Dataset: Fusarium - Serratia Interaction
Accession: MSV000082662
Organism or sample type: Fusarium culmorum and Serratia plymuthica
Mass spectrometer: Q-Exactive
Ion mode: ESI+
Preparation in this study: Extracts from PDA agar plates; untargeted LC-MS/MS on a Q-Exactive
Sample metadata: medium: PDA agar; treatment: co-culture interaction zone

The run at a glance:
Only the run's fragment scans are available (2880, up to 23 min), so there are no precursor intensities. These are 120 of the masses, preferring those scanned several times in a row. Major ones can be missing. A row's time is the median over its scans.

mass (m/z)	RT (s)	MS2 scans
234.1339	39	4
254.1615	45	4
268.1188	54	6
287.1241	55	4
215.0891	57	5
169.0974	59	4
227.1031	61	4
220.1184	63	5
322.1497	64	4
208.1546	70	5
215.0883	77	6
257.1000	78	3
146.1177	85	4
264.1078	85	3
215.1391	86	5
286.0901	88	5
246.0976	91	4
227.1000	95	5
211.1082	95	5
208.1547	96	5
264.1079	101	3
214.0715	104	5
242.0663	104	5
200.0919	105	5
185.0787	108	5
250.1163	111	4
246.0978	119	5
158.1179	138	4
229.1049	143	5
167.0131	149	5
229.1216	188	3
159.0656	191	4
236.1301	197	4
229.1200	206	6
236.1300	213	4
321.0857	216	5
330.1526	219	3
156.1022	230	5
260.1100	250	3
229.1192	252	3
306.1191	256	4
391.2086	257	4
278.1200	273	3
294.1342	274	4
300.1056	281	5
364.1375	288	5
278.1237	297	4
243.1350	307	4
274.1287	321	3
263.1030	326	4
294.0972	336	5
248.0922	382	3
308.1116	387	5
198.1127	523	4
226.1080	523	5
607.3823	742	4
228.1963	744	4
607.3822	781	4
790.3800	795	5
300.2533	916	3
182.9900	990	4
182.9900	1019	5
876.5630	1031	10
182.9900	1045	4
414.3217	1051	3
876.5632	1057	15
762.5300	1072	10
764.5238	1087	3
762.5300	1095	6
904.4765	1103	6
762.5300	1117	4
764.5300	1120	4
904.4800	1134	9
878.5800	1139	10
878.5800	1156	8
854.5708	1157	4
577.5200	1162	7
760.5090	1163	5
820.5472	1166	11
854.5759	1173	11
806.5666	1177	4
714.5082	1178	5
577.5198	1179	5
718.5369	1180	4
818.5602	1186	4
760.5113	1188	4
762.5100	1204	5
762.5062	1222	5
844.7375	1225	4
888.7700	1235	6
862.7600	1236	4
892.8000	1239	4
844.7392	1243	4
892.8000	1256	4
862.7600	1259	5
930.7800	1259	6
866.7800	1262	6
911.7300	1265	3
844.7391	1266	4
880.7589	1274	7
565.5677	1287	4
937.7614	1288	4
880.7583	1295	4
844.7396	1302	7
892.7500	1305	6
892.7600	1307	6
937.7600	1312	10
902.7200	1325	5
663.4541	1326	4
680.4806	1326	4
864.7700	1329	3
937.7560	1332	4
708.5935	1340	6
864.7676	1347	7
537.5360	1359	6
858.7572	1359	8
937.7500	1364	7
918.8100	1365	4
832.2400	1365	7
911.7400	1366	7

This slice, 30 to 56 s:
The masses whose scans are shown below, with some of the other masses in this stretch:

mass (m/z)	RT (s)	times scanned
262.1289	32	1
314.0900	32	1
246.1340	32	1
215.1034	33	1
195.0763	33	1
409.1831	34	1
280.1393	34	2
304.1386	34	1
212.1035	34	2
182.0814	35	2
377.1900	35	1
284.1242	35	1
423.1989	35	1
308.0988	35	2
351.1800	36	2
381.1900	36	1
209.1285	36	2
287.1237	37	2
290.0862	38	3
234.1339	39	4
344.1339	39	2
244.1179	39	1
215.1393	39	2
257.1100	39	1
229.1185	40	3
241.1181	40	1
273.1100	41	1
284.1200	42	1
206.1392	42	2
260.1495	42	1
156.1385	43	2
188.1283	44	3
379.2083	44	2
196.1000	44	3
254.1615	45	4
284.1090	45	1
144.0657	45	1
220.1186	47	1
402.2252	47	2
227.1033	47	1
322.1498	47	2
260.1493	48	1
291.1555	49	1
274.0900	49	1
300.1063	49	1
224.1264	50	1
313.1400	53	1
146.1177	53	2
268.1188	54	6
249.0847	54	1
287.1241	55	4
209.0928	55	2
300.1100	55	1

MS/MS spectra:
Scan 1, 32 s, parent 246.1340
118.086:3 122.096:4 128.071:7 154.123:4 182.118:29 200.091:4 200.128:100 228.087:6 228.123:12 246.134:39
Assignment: Ion C11H20NO5+, likely [M+H]+ of C11H19NO5; structure open.
Peak assignments: m/z 128.071 C6H10NO2+ (loss of C5H10O3); m/z 182.118 C10H16NO2+ (loss of CH2O2 + H2O); m/z 200.128 C10H18NO3+ (loss of CH2O2); m/z 228.123 C11H18NO4+ (loss of H2O); m/z 246.134 C11H20NO5+ precursor

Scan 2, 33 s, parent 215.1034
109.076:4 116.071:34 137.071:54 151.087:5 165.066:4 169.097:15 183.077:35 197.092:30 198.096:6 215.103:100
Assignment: Ion C9H15N2O4+, likely [M+H]+ of C9H14N2O4; structure open.
Peak assignments: m/z 109.076 C6H9N2+ (loss of C3H6O4); m/z 116.071 C5H10NO2+ (loss of C4H5NO2); m/z 137.071 C7H9N2O+ (loss of C2H6O3); m/z 151.087 C8H11N2O+ (loss of CH2O2 + H2O); m/z 165.066 C8H9N2O2+; m/z 169.097 C8H13N2O2+ (loss of CH2O2); m/z 183.077 C8H11N2O3+ (loss of CH4O); m/z 197.092 C9H13N2O3+ (loss of H2O); m/z 215.103 C9H15N2O4+ precursor

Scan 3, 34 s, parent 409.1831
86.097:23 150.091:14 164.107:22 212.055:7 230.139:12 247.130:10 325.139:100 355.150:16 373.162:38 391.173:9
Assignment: Ion C16H29N2O10+, likely [M+H]+ of C16H28N2O10; structure open.
Possible structures for C16H28N2O10 [M+H]+ (probability): N-(1-deoxyfructos-1-yl)-isoleucyl-aspartate, CCC(C)C(NCC1(O)OCC(O)C(O)C1O)C(=O)NC(CC(=O)O)C(=O)O, p=24%; CC(C)CC(NCC(=O)C(O)C(O)C(O)CO)C(=O)NC(CC(=O)O)C(=O)O (in silico), p=4%; none of these, p=72%
Peak assignments: m/z 86.097 C5H12N+; m/z 150.091 C9H12NO+; m/z 164.107 C10H14NO+; m/z 212.055 C9H10NO5+; m/z 230.139 C11H20NO4+ (loss of C5H9NO6); m/z 247.130 C10H19N2O5+ (loss of C6H10O5); m/z 325.139 C15H21N2O6+; m/z 355.150 C16H23N2O7+ (loss of 3 H2O); m/z 373.162 C16H25N2O8+ (loss of 2 H2O); m/z 391.173 C16H27N2O9+ (loss of H2O)

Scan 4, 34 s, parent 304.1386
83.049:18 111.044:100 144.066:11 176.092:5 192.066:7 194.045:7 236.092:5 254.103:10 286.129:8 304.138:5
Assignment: Composition C13H22NO7+; not identified further. Likely class: Organooxygen compounds.
Peak assignments: m/z 83.049 C5H7O+; m/z 111.044 C6H7O2+ (loss of C7H15NO5); m/z 144.066 C6H10NO3+ (loss of C7H12O4); m/z 176.092 C7H14NO4+ (loss of C6H8O3); m/z 192.066 C10H10NO3+; m/z 236.092 C12H14NO4+; m/z 254.103 C12H16NO5+; m/z 286.129 C13H20NO6+ (loss of H2O); m/z 304.138 C13H22NO7+ precursor

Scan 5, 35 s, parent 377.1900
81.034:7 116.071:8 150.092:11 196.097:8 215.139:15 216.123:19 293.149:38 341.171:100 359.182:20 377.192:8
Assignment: Ion C16H29N2O8+, likely [M+H]+ of C16H28N2O8; structure open.
Possible structures for C16H28N2O8 [M+H]+ (probability): CC(C)C(NCC(=O)C(O)C(O)C(O)CO)C(=O)N1CCCC1C(=O)O (in silico), p=12%; none of these, p=88%
Peak assignments: m/z 81.034 C5H5O+; m/z 116.071 C5H10NO2+; m/z 150.092 C9H12NO+; m/z 196.097 C10H14NO3+ (loss of C6H15NO5); m/z 215.139 C10H19N2O3+ (loss of C6H10O5); m/z 216.123 C10H18NO4+ (loss of C6H11NO4); m/z 293.149 C15H21N2O4+; m/z 341.171 C16H25N2O6+ (loss of 2 H2O); m/z 359.182 C16H27N2O7+ (loss of H2O); m/z 377.192 C16H29N2O8+ precursor

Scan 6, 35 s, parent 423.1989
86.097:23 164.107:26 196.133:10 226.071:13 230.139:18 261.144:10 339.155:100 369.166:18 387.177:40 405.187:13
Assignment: Ion C17H31N2O10+, likely [M+H]+ of C17H30N2O10; structure open.
Possible structures for C17H30N2O10 [M+H]+ (probability): CC(C)CC(NCC(=O)C(O)C(O)C(O)CO)C(=O)NC(CCC(=O)O)C(=O)O (in silico), p=14%; N-Fructosyl isoleucylglutamate, CCC(C)C(NCC1(O)OCC(O)C(O)C1O)C(=O)NC(CCC(=O)O)C(=O)O, p=5%; CCC(C)C(NCC(=O)C(O)C(O)C(O)CO)C(=O)NC(CCC(=O)O)C(=O)O (in silico), p=3%; none of these, p=78%
Peak assignments: m/z 86.097 C5H12N+; m/z 164.107 C10H14NO+; m/z 196.133 C11H18NO2+; m/z 226.071 C10H12NO5+; m/z 230.139 C11H20NO4+ (loss of C6H11NO6); m/z 261.144 C11H21N2O5+ (loss of C6H10O5); m/z 339.155 C16H23N2O6+; m/z 369.166 C17H25N2O7+ (loss of 3 H2O); m/z 387.177 C17H27N2O8+ (loss of 2 H2O); m/z 405.187 C17H29N2O9+ (loss of H2O)

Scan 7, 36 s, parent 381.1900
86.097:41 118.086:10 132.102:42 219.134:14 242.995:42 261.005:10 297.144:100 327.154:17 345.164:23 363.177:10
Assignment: Ion formula probably C15H29N2O9+. This scan alone may not settle the call.
Peak assignments: m/z 86.097 C5H12N+; m/z 118.086 C5H12NO2+; m/z 132.102 C6H14NO2+; m/z 219.134 C9H19N2O4+ (loss of C6H10O5); m/z 297.144 C14H21N2O5+; m/z 327.154 C15H23N2O6+ (loss of 3 H2O); m/z 345.164 C15H25N2O7+ (loss of 2 H2O); m/z 363.177 C15H27N2O8+ (loss of H2O)

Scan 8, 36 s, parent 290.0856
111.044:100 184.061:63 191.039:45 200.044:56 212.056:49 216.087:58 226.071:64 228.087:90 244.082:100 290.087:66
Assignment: Ion formula probably C11H16NO8+.
Peak assignments: m/z 111.044 C6H7O2+ (loss of C5H9NO6); m/z 184.061 C8H10NO4+ (loss of C3H6O4); m/z 212.056 C9H10NO5+ (loss of C2H6O3); m/z 216.087 C9H14NO5+ (loss of C2H2O3); m/z 226.071 C10H12NO5+ (loss of CH2O2 + H2O); m/z 228.087 C10H14NO5+ (loss of CH2O3); m/z 244.082 C10H14NO6+ (loss of CH2O2); m/z 290.087 C11H16NO8+ precursor

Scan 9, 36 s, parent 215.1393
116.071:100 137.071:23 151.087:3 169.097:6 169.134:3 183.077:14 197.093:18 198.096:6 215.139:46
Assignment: Ion C10H19N2O3+, likely [M+H]+ of C10H18N2O3; structure open.
Peak assignments: m/z 116.071 C5H10NO2+ (loss of C5H9NO); m/z 137.071 C7H9N2O+; m/z 169.097 C8H13N2O2+ (loss of C2H6O); m/z 215.139 C10H19N2O3+ precursor

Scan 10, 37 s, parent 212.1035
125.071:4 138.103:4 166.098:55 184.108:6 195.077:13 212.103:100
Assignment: Ion C9H14N3O3+, likely [M+H]+ of C9H13N3O3; structure open. Likely class: Carboxylic acids and derivatives.
Peak assignments: m/z 125.071 C6H9N2O+ (loss of C3H5NO2); m/z 138.103 C7H12N3+ (loss of C2H2O3); m/z 166.098 C8H12N3O+ (loss of CH2O2); m/z 184.108 C8H14N3O2+ (loss of CO); m/z 195.077 C9H11N2O3+ (loss of NH3); m/z 212.103 C9H14N3O3+ precursor

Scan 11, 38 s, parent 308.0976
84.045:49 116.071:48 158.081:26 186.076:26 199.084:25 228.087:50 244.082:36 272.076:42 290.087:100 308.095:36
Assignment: Composition C11H18NO9+; not identified further.
Peak assignments: m/z 84.045 C4H6NO+; m/z 116.071 C5H10NO2+ (loss of C6H8O7); m/z 158.081 C7H12NO3+ (loss of C4H6O6); m/z 186.076 C8H12NO4+ (loss of C3H6O5); m/z 199.084 C9H13NO4+•; m/z 228.087 C10H14NO5+ (loss of CH4O4); m/z 244.082 C10H14NO6+ (loss of CH2O2 + H2O); m/z 272.076 C11H14NO7+ (loss of 2 H2O); m/z 290.087 C11H16NO8+ (loss of H2O); m/z 308.095 C11H18NO9+ precursor

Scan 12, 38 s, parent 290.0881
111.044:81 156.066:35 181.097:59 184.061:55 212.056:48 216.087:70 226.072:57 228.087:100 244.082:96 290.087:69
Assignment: Ion C11H16NO8+, likely [M+H]+ of C11H15NO8; structure open.
Possible structures for C11H15NO8 [M+H]+ (probability): COC1=C(NC(CO)C(=O)O)CC(O)(C(=O)O)CC1=O (in silico), p=7%; COC1=C(NC(C(=O)O)C(=O)O)CC(O)(CO)CC1=O (in silico), p=3%; none of these, p=90%
Peak assignments: m/z 111.044 C6H7O2+ (loss of C5H9NO6); m/z 156.066 C7H10NO3+ (loss of C4H6O5); m/z 184.061 C8H10NO4+ (loss of C3H6O4); m/z 212.056 C9H10NO5+ (loss of C2H6O3); m/z 216.087 C9H14NO5+ (loss of C2H2O3); m/z 226.072 C10H12NO5+ (loss of CH2O2 + H2O); m/z 228.087 C10H14NO5+ (loss of CH2O3); m/z 244.082 C10H14NO6+ (loss of CH2O2); m/z 290.087 C11H16NO8+ precursor

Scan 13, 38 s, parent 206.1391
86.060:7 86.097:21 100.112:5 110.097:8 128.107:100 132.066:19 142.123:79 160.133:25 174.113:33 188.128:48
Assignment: Ion C9H20NO4+, likely [M+H]+ of C9H19NO4; structure open. Likely class: Carboxylic acids and derivatives.
Possible structures for C9H19NO4 [M+H]+ (probability): CC(C)CC(NC(C)C(O)O)C(=O)O, p=24%; none of these, p=76%
Peak assignments: m/z 86.060 C4H8NO+ (loss of C5H12O3); m/z 86.097 C5H12N+ (loss of C4H8O4); m/z 100.112 C6H14N+ (loss of C3H6O4); m/z 110.097 C7H12N+; m/z 128.107 C7H14NO+ (loss of C2H6O3); m/z 132.066 C5H10NO3+ (loss of C4H10O); m/z 142.123 C8H16NO+ (loss of CH2O2 + H2O); m/z 160.133 C8H18NO2+ (loss of CH2O2); m/z 174.113 C8H16NO3+ (loss of CH4O); m/z 188.128 C9H18NO3+ (loss of H2O)

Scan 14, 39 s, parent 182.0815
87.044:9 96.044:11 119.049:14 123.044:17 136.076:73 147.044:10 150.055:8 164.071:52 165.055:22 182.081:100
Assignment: Tentative: Tyrosine (C9H11NO3, [M+H]+), NC(Cc1ccc(O)cc1)C(=O)O, or a close isomer.
Peak assignments: m/z 119.049 C8H7O+ (loss of CH5NO2); m/z 123.044 C7H7O2+ (loss of C2H5NO); m/z 136.076 C8H10NO+ (loss of CH2O2); m/z 147.044 C9H7O2+ (loss of H2O + NH3); m/z 165.055 C9H9O3+ (loss of NH3); m/z 182.081 C9H12NO3+ precursor

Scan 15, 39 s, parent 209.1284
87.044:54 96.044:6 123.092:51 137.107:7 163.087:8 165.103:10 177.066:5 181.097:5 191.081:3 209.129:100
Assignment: Composition C11H17N2O2+; not identified further.
Peak assignments: m/z 87.044 C4H7O2+ (loss of C7H10N2); m/z 96.044 C5H6NO+ (loss of C6H11NO); m/z 123.092 C7H11N2+ (loss of C4H6O2); m/z 137.107 C8H13N2+ (loss of C3H4O2); m/z 163.087 C9H11N2O+ (loss of C2H6O); m/z 165.103 C9H13N2O+ (loss of C2H4O); m/z 181.097 C9H13N2O2+ (loss of C2H4); m/z 209.129 C11H17N2O2+ precursor

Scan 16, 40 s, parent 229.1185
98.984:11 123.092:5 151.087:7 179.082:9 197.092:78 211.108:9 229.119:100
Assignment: Ion C10H17N2O4+, likely [M+H]+ of C10H16N2O4; structure open.
Peak assignments: m/z 123.092 C7H11N2+ (loss of C3H6O4); m/z 151.087 C8H11N2O+ (loss of C2H6O3); m/z 179.082 C9H11N2O2+; m/z 197.092 C9H13N2O3+ (loss of CH4O); m/z 211.108 C10H15N2O3+ (loss of H2O); m/z 229.119 C10H17N2O4+ precursor

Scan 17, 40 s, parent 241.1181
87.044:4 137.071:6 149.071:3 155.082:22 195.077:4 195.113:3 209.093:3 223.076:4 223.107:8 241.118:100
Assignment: Ion C11H17N2O4+, likely [M+H]+ of C11H16N2O4; structure open.
Peak assignments: m/z 87.044 C4H7O2+ (loss of C7H10N2O2); m/z 137.071 C7H9N2O+ (loss of C4H8O3); m/z 149.071 C8H9N2O+ (loss of C3H8O3); m/z 155.082 C7H11N2O2+ (loss of C4H6O2); m/z 195.077 C9H11N2O3+ (loss of C2H6O); m/z 195.113 C10H15N2O2+ (loss of CH2O2); m/z 209.093 C10H13N2O3+ (loss of CH4O); m/z 223.107 C11H15N2O3+ (loss of H2O); m/z 241.118 C11H17N2O4+ precursor

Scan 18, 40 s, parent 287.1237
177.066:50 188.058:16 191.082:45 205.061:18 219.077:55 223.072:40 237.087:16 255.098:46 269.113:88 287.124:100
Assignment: Ion C12H19N2O6+, likely [M+H]+ of C12H18N2O6; structure open.
Peak assignments: m/z 177.066 C9H9N2O2+; m/z 188.058 C10H8N2O2+•; m/z 191.082 C10H11N2O2+; m/z 205.061 C10H9N2O3+; m/z 219.077 C11H11N2O3+; m/z 223.072 C10H11N2O4+; m/z 237.087 C11H13N2O4+; m/z 255.098 C11H15N2O5+ (loss of CH4O); m/z 269.113 C12H17N2O5+ (loss of H2O); m/z 287.124 C12H19N2O6+ precursor

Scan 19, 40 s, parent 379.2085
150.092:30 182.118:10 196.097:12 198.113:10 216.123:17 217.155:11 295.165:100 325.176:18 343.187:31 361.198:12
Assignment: Ion C16H31N2O8+, likely [M+H]+ of C16H30N2O8; structure open. Likely class: Carboxylic acids and derivatives.
Possible structures for C16H30N2O8 [M+H]+ (probability): CC(C)C(NC(=O)C(NCC(=O)C(O)C(O)C(O)CO)C(C)C)C(=O)O (in silico), p=15%; CC(C)C(NC(=O)C(NCC1(O)OCC(O)C(O)C1O)C(C)C)C(=O)O (in silico), p=4%; none of these, p=81%
Peak assignments: m/z 150.092 C9H12NO+; m/z 182.118 C10H16NO2+ (loss of C6H15NO6); m/z 196.097 C10H14NO3+; m/z 198.113 C10H16NO3+ (loss of C6H15NO5); m/z 216.123 C10H18NO4+ (loss of C6H13NO4); m/z 217.155 C10H21N2O3+ (loss of C6H10O5); m/z 295.165 C15H23N2O4+; m/z 325.176 C16H25N2O5+ (loss of 3 H2O); m/z 343.187 C16H27N2O6+ (loss of 2 H2O); m/z 361.198 C16H29N2O7+ (loss of H2O)

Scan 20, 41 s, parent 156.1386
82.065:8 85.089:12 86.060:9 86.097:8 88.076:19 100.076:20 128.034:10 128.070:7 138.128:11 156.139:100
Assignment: Composition C9H18NO+; not identified further.
Peak assignments: m/z 82.065 C5H8N+ (loss of C4H10O); m/z 86.060 C4H8NO+ (loss of C5H10); m/z 86.097 C5H12N+ (loss of C4H6O); m/z 88.076 C4H10NO+ (loss of C5H8); m/z 100.076 C5H10NO+ (loss of C4H8); m/z 138.128 C9H16N+ (loss of H2O); m/z 156.139 C9H18NO+ precursor

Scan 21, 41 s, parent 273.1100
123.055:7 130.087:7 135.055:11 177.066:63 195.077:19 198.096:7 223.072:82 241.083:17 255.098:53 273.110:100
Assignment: Ion formula probably C11H17N2O6+.
Peak assignments: m/z 123.055 C6H7N2O+ (loss of C5H10O5); m/z 130.087 C6H12NO2+ (loss of C5H5NO4); m/z 135.055 C7H7N2O+ (loss of C4H10O5); m/z 177.066 C9H9N2O2+; m/z 195.077 C9H11N2O3+ (loss of C2H6O3); m/z 223.072 C10H11N2O4+; m/z 241.083 C10H13N2O5+ (loss of CH4O); m/z 255.098 C11H15N2O5+ (loss of H2O); m/z 273.110 C11H17N2O6+ precursor

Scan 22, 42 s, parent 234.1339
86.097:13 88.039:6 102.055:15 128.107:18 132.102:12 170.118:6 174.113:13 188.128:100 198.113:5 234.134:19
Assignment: Level 3: related to the [M+H]+ ion of a known compound, CC(C)CC(NCC(O)C(O)CO)C(=O)O, with -H2 (-2.0157 Da). (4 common, 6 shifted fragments) Formula C10H19NO5, [M+H]+. The scaffold is a hypothesis.
Peak assignments: m/z 86.097 C5H12N+ (loss of C5H8O5); m/z 88.039 C3H6NO2+ (loss of C7H14O3); m/z 102.055 C4H8NO2+ (loss of C6H12O3); m/z 132.102 C6H14NO2+ (loss of C4H6O3); m/z 170.118 C9H16NO2+ (loss of CH2O2 + H2O); m/z 188.128 C9H18NO3+ (loss of CH2O2); m/z 198.113 C10H16NO3+ (loss of 2 H2O); m/z 234.134 C10H20NO5+ precursor

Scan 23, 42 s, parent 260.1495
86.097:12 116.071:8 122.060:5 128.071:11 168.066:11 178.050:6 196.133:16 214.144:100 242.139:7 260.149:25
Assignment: Ion C12H22NO5+, likely [M+H]+ of C12H21NO5; structure open. Likely class: Carboxylic acids and derivatives.
Peak assignments: m/z 86.097 C5H12N+ (loss of C7H10O5); m/z 116.071 C5H10NO2+ (loss of C7H12O3); m/z 122.060 C7H8NO+; m/z 128.071 C6H10NO2+ (loss of C6H12O3); m/z 196.133 C11H18NO2+ (loss of CH2O2 + H2O); m/z 214.144 C11H20NO3+ (loss of CH2O2); m/z 242.139 C12H20NO4+ (loss of H2O); m/z 260.149 C12H22NO5+ precursor

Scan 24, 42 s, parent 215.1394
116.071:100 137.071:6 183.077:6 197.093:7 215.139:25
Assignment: Ion C10H19N2O3+, likely [M+H]+ of C10H18N2O3; structure open.
Peak assignments: m/z 116.071 C5H10NO2+ (loss of C5H9NO); m/z 137.071 C7H9N2O+; m/z 215.139 C10H19N2O3+ precursor

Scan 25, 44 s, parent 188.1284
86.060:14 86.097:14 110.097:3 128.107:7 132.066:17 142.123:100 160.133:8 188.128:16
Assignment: Elutes with scan 13, and the two masses fit one molecule, C9H19NO4, as [M+H]+ there and [M+H-H2O]+ here. That would make the ion C9H18NO3+.
Peak assignments: m/z 86.060 C4H8NO+ (loss of C5H10O2); m/z 86.097 C5H12N+ (loss of C4H6O3); m/z 128.107 C7H14NO+ (loss of C2H4O2); m/z 132.066 C5H10NO3+ (loss of C4H8); m/z 142.123 C8H16NO+ (loss of CH2O2); m/z 160.133 C8H18NO2+ (loss of CO); m/z 188.128 C9H18NO3+ precursor

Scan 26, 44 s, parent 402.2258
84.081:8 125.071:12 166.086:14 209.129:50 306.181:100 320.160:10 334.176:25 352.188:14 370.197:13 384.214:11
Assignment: Mass differences fit H2O to 384.214. By mass alone: 84.081 C5H10N+. Formula candidates: C18H32N3O7+, score 0.10.

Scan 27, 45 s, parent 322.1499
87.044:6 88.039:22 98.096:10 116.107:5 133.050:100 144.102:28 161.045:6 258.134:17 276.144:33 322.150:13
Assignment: Ion C13H24NO8+, likely [M+H]+ of C13H23NO8; structure open. Likely class: Carboxylic acids and derivatives.
Peak assignments: m/z 87.044 C4H7O2+; m/z 88.039 C3H6NO2+; m/z 98.096 C6H12N+; m/z 116.107 C6H14NO+; m/z 133.050 C5H9O4+ (loss of C8H15NO4); m/z 144.102 C7H14NO2+ (loss of C6H10O6); m/z 161.045 C6H9O5+ (loss of C7H15NO3); m/z 258.134 C12H20NO5+ (loss of CH2O2 + H2O); m/z 276.144 C12H22NO6+ (loss of CH2O2); m/z 322.150 C13H24NO8+ precursor

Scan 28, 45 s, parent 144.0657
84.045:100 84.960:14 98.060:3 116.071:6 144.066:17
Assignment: Composition C6H10NO3+; not identified further.
Possible structures (probability): Methyl L-pyroglutamate, COC(=O)C1CCC(O)=N1 as [M+H]+, p=10%; Glutamic acid gamma methyl ester, COC(=O)CCC(N)C(=O)O as [M+H-H2O]+, p=6%; none of these, p=84%
Peak assignments: m/z 84.045 C4H6NO+ (loss of C2H4O2); m/z 116.071 C5H10NO2+ (loss of CO); m/z 144.066 C6H10NO3+ precursor

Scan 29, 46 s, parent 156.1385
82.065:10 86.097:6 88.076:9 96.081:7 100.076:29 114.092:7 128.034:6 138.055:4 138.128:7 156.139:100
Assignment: Composition C9H18NO+; not identified further.
Peak assignments: m/z 82.065 C5H8N+ (loss of C4H10O); m/z 86.097 C5H12N+ (loss of C4H6O); m/z 88.076 C4H10NO+ (loss of C5H8); m/z 96.081 C6H10N+ (loss of C3H8O); m/z 100.076 C5H10NO+ (loss of C4H8); m/z 114.092 C6H12NO+ (loss of C3H6); m/z 138.128 C9H16N+ (loss of H2O); m/z 156.139 C9H18NO+ precursor

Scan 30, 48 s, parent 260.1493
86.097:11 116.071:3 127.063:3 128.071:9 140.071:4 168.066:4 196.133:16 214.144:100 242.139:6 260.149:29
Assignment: Ion C12H22NO5+, likely [M+H]+ of C12H21NO5; structure open.
Peak assignments: m/z 86.097 C5H12N+ (loss of C7H10O5); m/z 128.071 C6H10NO2+ (loss of C6H12O3); m/z 140.071 C7H10NO2+ (loss of C5H12O3); m/z 196.133 C11H18NO2+ (loss of CH2O2 + H2O); m/z 214.144 C11H20NO3+ (loss of CH2O2); m/z 242.139 C12H20NO4+ (loss of H2O); m/z 260.149 C12H22NO5+ precursor

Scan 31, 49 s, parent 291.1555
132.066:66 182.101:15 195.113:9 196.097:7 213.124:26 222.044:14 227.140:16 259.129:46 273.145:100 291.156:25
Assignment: Ion C12H23N2O6+, likely [M+H]+ of C12H22N2O6; structure open.
Peak assignments: m/z 132.066 C5H10NO3+ (loss of C7H13NO3); m/z 195.113 C10H15N2O2+; m/z 196.097 C10H14NO3+; m/z 213.124 C10H17N2O3+ (loss of C2H6O3); m/z 227.140 C11H19N2O3+ (loss of CH2O2 + H2O); m/z 259.129 C11H19N2O5+ (loss of CH4O); m/z 273.145 C12H21N2O5+ (loss of H2O); m/z 291.156 C12H23N2O6+ precursor

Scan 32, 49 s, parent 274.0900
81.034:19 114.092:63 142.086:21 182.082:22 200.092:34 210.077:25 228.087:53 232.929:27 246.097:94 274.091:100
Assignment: Ion formula probably C11H16NO7+.
Peak assignments: m/z 81.034 C5H5O+ (loss of C6H11NO6); m/z 114.092 C6H12NO+ (loss of C5H4O6); m/z 142.086 C7H12NO2+ (loss of C4H4O5); m/z 182.082 C9H12NO3+ (loss of C2H4O4); m/z 200.092 C9H14NO4+ (loss of C2H2O3); m/z 210.077 C10H12NO4+ (loss of CH2O2 + H2O); m/z 228.087 C10H14NO5+ (loss of CH2O2); m/z 246.097 C10H16NO6+ (loss of CO); m/z 274.091 C11H16NO7+ precursor

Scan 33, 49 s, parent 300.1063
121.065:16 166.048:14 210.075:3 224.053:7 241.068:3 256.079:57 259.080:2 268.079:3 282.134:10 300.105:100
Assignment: Ion C11H19NNaO7+, likely [M+Na]+ of C11H19NO7; structure open.
Peak assignments: m/z 121.065 C8H9O+; m/z 166.048 C6H9NNaO3+ (loss of C5H10O4); m/z 210.075 C8H13NNaO4+ (loss of C3H6O3); m/z 224.053 C8H11NNaO5+ (loss of C3H8O2); m/z 241.068 C9H14NaO6+ (loss of C2H5NO); m/z 256.079 C9H15NNaO6+ (loss of C2H4O); m/z 268.079 C10H15NNaO6+ (loss of CH4O); m/z 300.105 C11H19NNaO7+ precursor

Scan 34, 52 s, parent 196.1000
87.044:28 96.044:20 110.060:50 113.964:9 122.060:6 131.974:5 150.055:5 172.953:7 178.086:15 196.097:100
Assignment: Formula candidates: C7H18NO3S+, score 0.55. The first would be C7H17NO3S as [M+H]+. Assuming C7H18NO3S+: peaks explained: 110.060 C6H8NO+, 96.044 C5H6NO+, 87.044 C4H7O2+.

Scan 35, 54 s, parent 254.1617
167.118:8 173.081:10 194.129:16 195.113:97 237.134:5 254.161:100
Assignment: [M+H]+ of C11H19N5O2; a weak lead is Verpacamide A, NC(N)=NCCCC1NC(=O)C2CCCN2C1=O or something close to it.
Peak assignments: m/z 167.118 C9H15N2O+ (loss of C2H5N3O); m/z 194.129 C10H16N3O+ (loss of CH4N2O); m/z 195.113 C10H15N2O2+ (loss of CH5N3); m/z 237.134 C11H17N4O2+ (loss of NH3); m/z 254.161 C11H20N5O2+ precursor

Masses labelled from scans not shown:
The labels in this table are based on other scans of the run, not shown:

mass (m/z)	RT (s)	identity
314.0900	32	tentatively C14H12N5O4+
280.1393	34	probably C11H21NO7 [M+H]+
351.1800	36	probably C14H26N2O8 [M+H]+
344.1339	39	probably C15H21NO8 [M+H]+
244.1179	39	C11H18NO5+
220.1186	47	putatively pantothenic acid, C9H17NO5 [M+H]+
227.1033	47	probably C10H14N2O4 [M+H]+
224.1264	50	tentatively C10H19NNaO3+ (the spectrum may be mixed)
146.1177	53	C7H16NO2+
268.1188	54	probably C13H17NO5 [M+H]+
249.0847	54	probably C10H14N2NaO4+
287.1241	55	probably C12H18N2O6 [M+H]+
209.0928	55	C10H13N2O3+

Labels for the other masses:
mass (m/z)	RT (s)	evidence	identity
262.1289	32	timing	probably [M+H-H2O]+ of the molecule that gives 280.1393 (C11H21NO7)
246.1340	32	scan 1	probably C11H19NO5 [M+H]+
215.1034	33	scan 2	probably C9H14N2O4 [M+H]+
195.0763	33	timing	probably [M+H-NH3]+ of the molecule that gives 212.1035 (C9H13N3O3)
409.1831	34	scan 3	probably C16H28N2O10 [M+H]+
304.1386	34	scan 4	C13H22NO7+
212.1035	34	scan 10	probably C9H13N3O3 [M+H]+
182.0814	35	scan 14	tentatively Tyrosine or an isomer, C9H11NO3 [M+H]+
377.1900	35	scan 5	probably C16H28N2O8 [M+H]+
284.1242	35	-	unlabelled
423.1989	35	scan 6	probably C17H30N2O10 [M+H]+
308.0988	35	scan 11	C11H18NO9+
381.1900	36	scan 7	tentatively C15H29N2O9+
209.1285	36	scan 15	C11H17N2O2+
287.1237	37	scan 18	probably C12H18N2O6 [M+H]+
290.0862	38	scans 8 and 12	probably C11H15NO8 [M+H]+
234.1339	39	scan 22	probably C10H19NO5 [M+H]+
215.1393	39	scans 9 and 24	probably C10H18N2O3 [M+H]+
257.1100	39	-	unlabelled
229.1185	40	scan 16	probably C10H16N2O4 [M+H]+
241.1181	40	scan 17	probably C11H16N2O4 [M+H]+
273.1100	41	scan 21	tentatively C11H17N2O6+
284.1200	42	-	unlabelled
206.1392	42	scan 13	probably C9H19NO4 [M+H]+
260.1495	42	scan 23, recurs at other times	probably C12H21NO5 [M+H]+ (perhaps background, or a peak's tail)
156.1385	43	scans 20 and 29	C9H18NO+
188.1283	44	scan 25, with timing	probably [M+H-H2O]+ of the molecule that gives 206.1392 (C9H19NO4)
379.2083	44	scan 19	probably C16H30N2O8 [M+H]+
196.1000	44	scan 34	unlabelled
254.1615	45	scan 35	tentatively Verpacamide A or an isomer, C11H19N5O2 [M+H]+
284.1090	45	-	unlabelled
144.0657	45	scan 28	C6H10NO3+
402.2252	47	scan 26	unlabelled
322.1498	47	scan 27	probably C13H23NO8 [M+H]+
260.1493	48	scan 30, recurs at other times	probably C12H21NO5 [M+H]+ (perhaps background, or a peak's tail)
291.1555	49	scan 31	probably C12H22N2O6 [M+H]+
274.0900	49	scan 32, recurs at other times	tentatively C11H16NO7+ (perhaps background, or a peak's tail)
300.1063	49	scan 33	probably C11H19NO7 [M+Na]+
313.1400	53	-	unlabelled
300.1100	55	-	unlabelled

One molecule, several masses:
- At 34 s, 2 masses probably come from one molecule, C11H21NO7: 280.1393 [M+H]+ and 262.1289 [M+H-H2O]+.
- At 34 s, 2 masses probably come from one molecule, C9H13N3O3: 212.1035 [M+H]+ and 195.0763 [M+H-NH3]+.
- At 42 s, 2 masses probably come from one molecule, C9H19NO4: 206.1392 [M+H]+ and 188.1283 [M+H-H2O]+.